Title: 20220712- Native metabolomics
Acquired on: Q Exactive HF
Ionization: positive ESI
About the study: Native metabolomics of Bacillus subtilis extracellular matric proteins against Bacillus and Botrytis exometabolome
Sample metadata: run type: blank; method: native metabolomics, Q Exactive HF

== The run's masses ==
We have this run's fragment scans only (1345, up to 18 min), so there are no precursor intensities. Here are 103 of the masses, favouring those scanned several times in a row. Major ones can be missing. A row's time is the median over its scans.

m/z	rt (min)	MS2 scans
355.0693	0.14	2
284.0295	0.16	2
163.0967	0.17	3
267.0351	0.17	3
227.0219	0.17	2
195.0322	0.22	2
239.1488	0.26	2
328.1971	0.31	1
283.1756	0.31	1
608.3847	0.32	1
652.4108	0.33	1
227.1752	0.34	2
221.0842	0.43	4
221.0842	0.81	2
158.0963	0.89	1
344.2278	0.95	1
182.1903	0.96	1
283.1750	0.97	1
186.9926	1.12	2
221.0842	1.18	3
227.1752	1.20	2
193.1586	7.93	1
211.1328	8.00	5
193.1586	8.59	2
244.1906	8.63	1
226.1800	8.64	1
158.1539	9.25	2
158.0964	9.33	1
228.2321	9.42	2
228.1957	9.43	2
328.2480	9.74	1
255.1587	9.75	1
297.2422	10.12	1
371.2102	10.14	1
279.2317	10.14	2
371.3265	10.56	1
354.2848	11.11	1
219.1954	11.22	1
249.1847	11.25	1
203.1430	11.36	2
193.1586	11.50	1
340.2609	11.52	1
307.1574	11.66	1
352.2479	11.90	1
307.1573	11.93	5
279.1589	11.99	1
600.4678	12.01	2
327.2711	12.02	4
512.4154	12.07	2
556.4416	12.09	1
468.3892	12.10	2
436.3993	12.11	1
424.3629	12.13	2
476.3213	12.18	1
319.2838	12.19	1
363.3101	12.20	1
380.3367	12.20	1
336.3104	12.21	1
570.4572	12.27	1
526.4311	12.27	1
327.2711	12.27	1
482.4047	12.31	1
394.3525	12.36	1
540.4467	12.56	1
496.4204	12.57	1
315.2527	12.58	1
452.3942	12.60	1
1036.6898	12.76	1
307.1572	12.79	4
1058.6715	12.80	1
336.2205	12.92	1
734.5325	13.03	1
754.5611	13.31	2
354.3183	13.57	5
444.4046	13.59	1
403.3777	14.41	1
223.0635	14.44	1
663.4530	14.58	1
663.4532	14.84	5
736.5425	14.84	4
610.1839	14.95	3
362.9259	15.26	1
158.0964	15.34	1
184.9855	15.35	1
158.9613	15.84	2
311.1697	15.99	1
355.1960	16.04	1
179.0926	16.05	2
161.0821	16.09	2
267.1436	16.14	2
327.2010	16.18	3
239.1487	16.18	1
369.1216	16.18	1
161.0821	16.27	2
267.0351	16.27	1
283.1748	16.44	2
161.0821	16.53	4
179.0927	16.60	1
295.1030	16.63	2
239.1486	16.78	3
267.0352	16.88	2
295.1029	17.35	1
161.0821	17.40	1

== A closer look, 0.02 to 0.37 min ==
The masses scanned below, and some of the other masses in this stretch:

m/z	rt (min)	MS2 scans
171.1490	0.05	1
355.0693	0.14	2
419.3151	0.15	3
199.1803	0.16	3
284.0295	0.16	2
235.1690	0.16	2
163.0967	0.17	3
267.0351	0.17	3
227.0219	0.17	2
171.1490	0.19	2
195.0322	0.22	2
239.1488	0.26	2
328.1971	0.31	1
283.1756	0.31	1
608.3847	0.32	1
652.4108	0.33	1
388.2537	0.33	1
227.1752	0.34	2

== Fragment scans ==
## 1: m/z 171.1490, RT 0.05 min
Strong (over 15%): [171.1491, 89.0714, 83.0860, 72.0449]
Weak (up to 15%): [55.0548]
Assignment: Likely formula C9H18N2O ([M+H]+, ion C9H19N2O+). Estimated probability 0.91.
Candidates for C9H18N2O [M+H]+, with the chance of each: 28% 3-Cyclohexyl-1,1-dimethylurea, CN(C)C(=O)NC1CCCCC1 | 72% other
Peak assignments: m/z 55.0548 C4H7+ | m/z 72.0449 C3H6NO+ (C6H13N lost) | m/z 83.0860 C6H11+ (C3H8N2O lost) | m/z 89.0714 C3H9N2O+ (C6H10 lost) | m/z 171.1491 precursor

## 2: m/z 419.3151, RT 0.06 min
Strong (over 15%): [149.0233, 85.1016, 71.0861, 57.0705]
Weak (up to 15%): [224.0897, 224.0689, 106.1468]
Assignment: By mass alone: 149.0233 C8H5O3+, 85.1016 C6H13+, 71.0861 C5H11+. Possible markers: 149.0233 (phthalate). Formula: undetermined. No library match.

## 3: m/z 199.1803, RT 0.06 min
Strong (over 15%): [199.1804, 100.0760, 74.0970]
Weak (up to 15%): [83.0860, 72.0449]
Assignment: Likely formula C11H22N2O ([M+H]+, ion C11H23N2O+). Estimated probability 0.96. Likely class: Organic carbonic acids and derivatives.
Candidates for C11H22N2O [M+H]+, with the chance of each: 20% 3-cyclohexyl-1,1-diethylurea, CCN(CC)C(=O)NC1CCCCC1 | 80% other
Peak assignments: m/z 72.0449 C3H6NO+ | m/z 74.0970 C4H12N+ | m/z 83.0860 C6H11+ | m/z 100.0760 C5H10NO+ (C6H13N lost) | m/z 199.1804 precursor

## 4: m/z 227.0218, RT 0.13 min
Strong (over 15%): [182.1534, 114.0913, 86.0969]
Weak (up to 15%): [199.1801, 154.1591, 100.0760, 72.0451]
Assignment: Formula: undetermined. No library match.

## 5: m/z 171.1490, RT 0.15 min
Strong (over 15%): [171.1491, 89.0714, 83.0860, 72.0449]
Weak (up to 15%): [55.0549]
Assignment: Likely formula C9H18N2O ([M+H]+, ion C9H19N2O+). Estimated probability 0.91.
Candidates for C9H18N2O [M+H]+, with the chance of each: 28% 3-Cyclohexyl-1,1-dimethylurea, CN(C)C(=O)NC1CCCCC1 | 72% other
Peak assignments: m/z 55.0549 C4H7+ | m/z 72.0449 C3H6NO+ (C6H13N lost) | m/z 83.0860 C6H11+ (C3H8N2O lost) | m/z 89.0714 C3H9N2O+ (C6H10 lost) | m/z 171.1491 precursor

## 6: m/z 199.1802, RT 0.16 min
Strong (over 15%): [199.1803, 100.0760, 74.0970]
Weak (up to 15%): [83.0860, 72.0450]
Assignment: Likely formula C11H22N2O ([M+H]+, ion C11H23N2O+). Estimated probability 0.96. Likely class: Organic carbonic acids and derivatives.
Candidates for C11H22N2O [M+H]+, with the chance of each: 20% 3-cyclohexyl-1,1-diethylurea, CCN(CC)C(=O)NC1CCCCC1 | 80% other
Peak assignments: m/z 72.0450 C3H6NO+ | m/z 74.0970 C4H12N+ | m/z 83.0860 C6H11+ | m/z 100.0760 C5H10NO+ (C6H13N lost) | m/z 199.1803 precursor

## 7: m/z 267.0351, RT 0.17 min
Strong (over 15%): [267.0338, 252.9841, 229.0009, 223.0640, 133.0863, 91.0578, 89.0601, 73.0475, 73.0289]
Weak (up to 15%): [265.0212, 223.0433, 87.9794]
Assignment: By mass alone: 73.0289 C3H5O2+. Formula: undetermined. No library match.

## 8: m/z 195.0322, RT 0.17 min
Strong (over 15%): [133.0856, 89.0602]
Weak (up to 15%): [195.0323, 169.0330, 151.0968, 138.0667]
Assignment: By mass alone: 89.0602 C4H9O2+. Possible markers: 89.0602 (polyethylene glycol unit). Tentative formulas, best first: C6H11O5S+, score 0.23. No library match.

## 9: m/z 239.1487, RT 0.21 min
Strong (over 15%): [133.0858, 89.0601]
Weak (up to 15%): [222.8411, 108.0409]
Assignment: Likely formula C10H22O6 ([M+H]+, ion C10H23O6+). Estimated probability 0.92.
Candidates for C10H22O6 [M+H]+, with the chance of each: 46% pentaethylene glycol, OCCOCCOCCOCCOCCO | 54% other
Peak assignments: m/z 89.0601 C4H9O2+ | m/z 133.0858 C6H13O3+

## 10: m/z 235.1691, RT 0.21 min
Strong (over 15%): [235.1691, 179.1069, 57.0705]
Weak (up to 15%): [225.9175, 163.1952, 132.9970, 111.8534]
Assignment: Likely formula C15H22O2 ([M+H]+, ion C15H23O2+). Estimated probability 0.97.
Candidates for C15H22O2 [M+H]+, with the chance of each: 46% 3,5-Ditert-butyl-4-hydroxybenzaldehyde, CC(C)(C)c1cc(C=O)cc(C(C)(C)C)c1O | 3% 3,5-Di-tert-butylsalicylaldehyde, CC(C)(C)c1cc(C=O)c(O)c(C(C)(C)C)c1 | 51% other
Peak assignments: m/z 57.0705 C4H9+ | m/z 179.1069 C11H15O2+ (C4H8 lost) | m/z 235.1691 precursor

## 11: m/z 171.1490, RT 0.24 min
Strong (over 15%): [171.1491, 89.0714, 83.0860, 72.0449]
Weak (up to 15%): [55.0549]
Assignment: Likely formula C9H18N2O ([M+H]+, ion C9H19N2O+). Estimated probability 0.91.
Candidates for C9H18N2O [M+H]+, with the chance of each: 28% 3-Cyclohexyl-1,1-dimethylurea, CN(C)C(=O)NC1CCCCC1 | 72% other
Peak assignments: m/z 55.0549 C4H7+ | m/z 72.0449 C3H6NO+ (C6H13N lost) | m/z 83.0860 C6H11+ (C3H8N2O lost) | m/z 89.0714 C3H9N2O+ (C6H10 lost) | m/z 171.1491 precursor

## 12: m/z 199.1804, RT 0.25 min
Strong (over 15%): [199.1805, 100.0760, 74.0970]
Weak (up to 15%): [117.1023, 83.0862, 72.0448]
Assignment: Likely formula C11H22N2O ([M+H]+, ion C11H23N2O+). Estimated probability 0.96. Likely class: Organic carbonic acids and derivatives.
Candidates for C11H22N2O [M+H]+, with the chance of each: 20% 3-cyclohexyl-1,1-diethylurea, CCN(CC)C(=O)NC1CCCCC1 | 80% other
Peak assignments: m/z 72.0448 C3H6NO+ | m/z 74.0970 C4H12N+ | m/z 83.0862 C6H11+ | m/z 100.0760 C5H10NO+ (C6H13N lost) | m/z 199.1805 precursor

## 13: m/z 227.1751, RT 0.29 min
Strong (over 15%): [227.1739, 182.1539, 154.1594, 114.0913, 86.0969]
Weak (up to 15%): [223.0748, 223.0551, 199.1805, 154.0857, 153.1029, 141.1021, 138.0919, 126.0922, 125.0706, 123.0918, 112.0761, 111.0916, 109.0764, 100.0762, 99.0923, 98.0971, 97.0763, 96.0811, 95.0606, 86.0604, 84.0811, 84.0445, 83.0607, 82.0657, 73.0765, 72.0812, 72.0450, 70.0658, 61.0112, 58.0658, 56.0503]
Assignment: Composition C12H23N2O2+; not identified further. Estimated probability 0.99. Likely class: Carboxylic acids and derivatives.
Peak assignments: m/z 56.0503 C3H6N+ | m/z 58.0658 C3H8N+ | m/z 70.0658 C4H8N+ | m/z 72.0450 C3H6NO+ | m/z 72.0812 C4H10N+ | m/z 82.0657 C5H8N+ | m/z 83.0607 C4H7N2+ | m/z 84.0445 C4H6NO+ | m/z 86.0604 C4H8NO+ | m/z 86.0969 C5H12N+ | m/z 95.0606 C5H7N2+ | m/z 96.0811 C6H10N+ | m/z 97.0763 C5H9N2+ | m/z 98.0971 C6H12N+ | m/z 99.0923 C5H11N2+ | m/z 100.0762 C5H10NO+ | m/z 109.0764 C6H9N2+ | m/z 111.0916 C6H11N2+ | m/z 112.0761 C6H10NO+ | m/z 114.0913 C6H12NO+ | m/z 123.0918 C7H11N2+ | m/z 138.0919 C8H12NO+ (C4H11NO lost) | m/z 153.1029 C8H13N2O+ (C4H10O lost) | m/z 154.0857 C8H12NO2+ (C4H11N lost) | m/z 154.1594 C10H20N+ (C2H3NO2 lost) | m/z 182.1539 C11H20NO+ (CH3NO lost) | m/z 199.1805 C11H23N2O+ (CO lost) | m/z 227.1739 precursor

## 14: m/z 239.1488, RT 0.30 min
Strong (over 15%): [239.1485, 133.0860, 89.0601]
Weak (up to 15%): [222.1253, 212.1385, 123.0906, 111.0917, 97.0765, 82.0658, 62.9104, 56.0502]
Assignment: Likely pentaethylene glycol, OCCOCCOCCOCCOCCO or a close isomer (C10H22O6, [M+H]+). Estimated probability 0.72.
Candidates for C10H22O6 [M+H]+, with the chance of each: 50% pentaethylene glycol, OCCOCCOCCOCCOCCO | 50% other
Peak assignments: m/z 89.0601 C4H9O2+ | m/z 133.0860 C6H13O3+ | m/z 239.1485 precursor

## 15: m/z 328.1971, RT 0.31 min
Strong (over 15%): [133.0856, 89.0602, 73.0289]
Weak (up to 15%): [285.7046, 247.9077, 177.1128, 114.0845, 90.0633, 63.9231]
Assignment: [M+NH4]+ of C13H26O8, probably O=COCCOCCOCCOCCOCCOCCO. Estimated probability 0.73. Likely class: Carboxylic acids and derivatives.
Candidates for C13H26O8 [M+NH4]+, with the chance of each: 73% O=COCCOCCOCCOCCOCCOCCO | 27% other
Peak assignments: m/z 73.0289 C3H5O2+ | m/z 89.0602 C4H9O2+ | m/z 133.0856 C6H13O3+ | m/z 177.1128 C8H17O4+

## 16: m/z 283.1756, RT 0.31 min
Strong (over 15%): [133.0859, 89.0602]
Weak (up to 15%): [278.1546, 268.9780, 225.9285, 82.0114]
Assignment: Tentatively Hexaethylene glycol, OCCOCCOCCOCCOCCOCCO (C12H26O7, [M+H]+). Estimated probability 0.55. Likely class: Organooxygen compounds.
Candidates for C12H26O7 [M+H]+, with the chance of each: 55% Hexaethylene glycol, OCCOCCOCCOCCOCCOCCO | 45% other
Peak assignments: m/z 89.0602 C4H9O2+ | m/z 133.0859 C6H13O3+

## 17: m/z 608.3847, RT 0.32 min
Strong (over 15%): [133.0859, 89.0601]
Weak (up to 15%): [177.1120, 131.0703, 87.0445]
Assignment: Best structure, with high confidence: HO-PEG13-OH, OCCOCCOCCOCCOCCOCCOCCOCCOCCOCCOCCOCCOCCO (C26H54O14, [M+NH4]+). Estimated probability 0.97. Likely class: Organooxygen compounds.
Candidates for C26H54O14 [M+NH4]+, with the chance of each: 97% HO-PEG13-OH, OCCOCCOCCOCCOCCOCCOCCOCCOCCOCCOCCOCCOCCO | 3% other
Peak assignments: m/z 87.0445 C4H7O2+ | m/z 89.0601 C4H9O2+ | m/z 133.0859 C6H13O3+ | m/z 177.1120 C8H17O4+

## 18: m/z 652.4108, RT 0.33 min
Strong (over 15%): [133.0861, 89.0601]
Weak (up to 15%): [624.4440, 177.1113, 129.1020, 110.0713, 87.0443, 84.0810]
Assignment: [M+NH4]+ of C28H58O15, probably HO-PEG14-OH, OCCOCCOCCOCCOCCOCCOCCOCCOCCOCCOCCOCCOCCOCCO. Estimated probability 0.84. Likely class: Organooxygen compounds.
Candidates for C28H58O15 [M+NH4]+, with the chance of each: 84% HO-PEG14-OH, OCCOCCOCCOCCOCCOCCOCCOCCOCCOCCOCCOCCOCCOCCO | 16% other
Peak assignments: m/z 87.0443 C4H7O2+ | m/z 89.0601 C4H9O2+ | m/z 133.0861 C6H13O3+

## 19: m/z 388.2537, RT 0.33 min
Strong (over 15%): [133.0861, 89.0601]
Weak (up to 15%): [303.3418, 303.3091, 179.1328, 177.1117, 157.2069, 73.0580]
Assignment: [M+NH4]+ of C16H34O9: Octaethylene glycol, OCCOCCOCCOCCOCCOCCOCCOCCO, or an isomer much like it. Estimated probability 0.92. Likely class: Organooxygen compounds.
Candidates for C16H34O9 [M+NH4]+, with the chance of each: 45% Octaethylene glycol, OCCOCCOCCOCCOCCOCCOCCOCCO | 55% other
Peak assignments: m/z 89.0601 C4H9O2+ | m/z 133.0861 C6H13O3+ | m/z 177.1117 C8H17O4+

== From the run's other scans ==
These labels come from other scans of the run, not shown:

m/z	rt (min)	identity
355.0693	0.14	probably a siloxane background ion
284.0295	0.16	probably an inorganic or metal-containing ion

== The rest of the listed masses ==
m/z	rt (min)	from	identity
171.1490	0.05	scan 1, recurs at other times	probably C9H18N2O [M+H]+ (perhaps background, or a peak's tail)
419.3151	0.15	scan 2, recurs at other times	not assigned (perhaps background, or a peak's tail)
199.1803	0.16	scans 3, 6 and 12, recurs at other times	probably C11H22N2O [M+H]+ (perhaps background, or a peak's tail)
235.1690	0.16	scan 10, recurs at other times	probably C15H22O2 [M+H]+ (perhaps background, or a peak's tail)
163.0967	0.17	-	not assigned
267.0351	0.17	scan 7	not assigned
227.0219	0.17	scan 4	not assigned
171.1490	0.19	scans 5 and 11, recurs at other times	probably C9H18N2O [M+H]+ (perhaps background, or a peak's tail)
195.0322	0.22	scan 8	not assigned
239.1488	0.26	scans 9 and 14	likely pentaethylene glycol or an isomer, C10H22O6 [M+H]+, usually a lab contaminant
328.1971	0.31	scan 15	likely O=COCCOCCOCCOCCOCCOCCO, C13H26O8 [M+NH4]+, usually a lab contaminant
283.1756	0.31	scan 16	tentatively Hexaethylene glycol, C12H26O7 [M+H]+, usually a lab contaminant
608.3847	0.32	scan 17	HO-PEG13-OH, C26H54O14 [M+NH4]+, usually a lab contaminant
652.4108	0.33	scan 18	likely HO-PEG14-OH, C28H58O15 [M+NH4]+, usually a lab contaminant
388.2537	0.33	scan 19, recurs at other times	Octaethylene glycol or an isomer, C16H34O9 [M+NH4]+, usually a lab contaminant (perhaps background, or a peak's tail)
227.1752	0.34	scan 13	C12H23N2O2+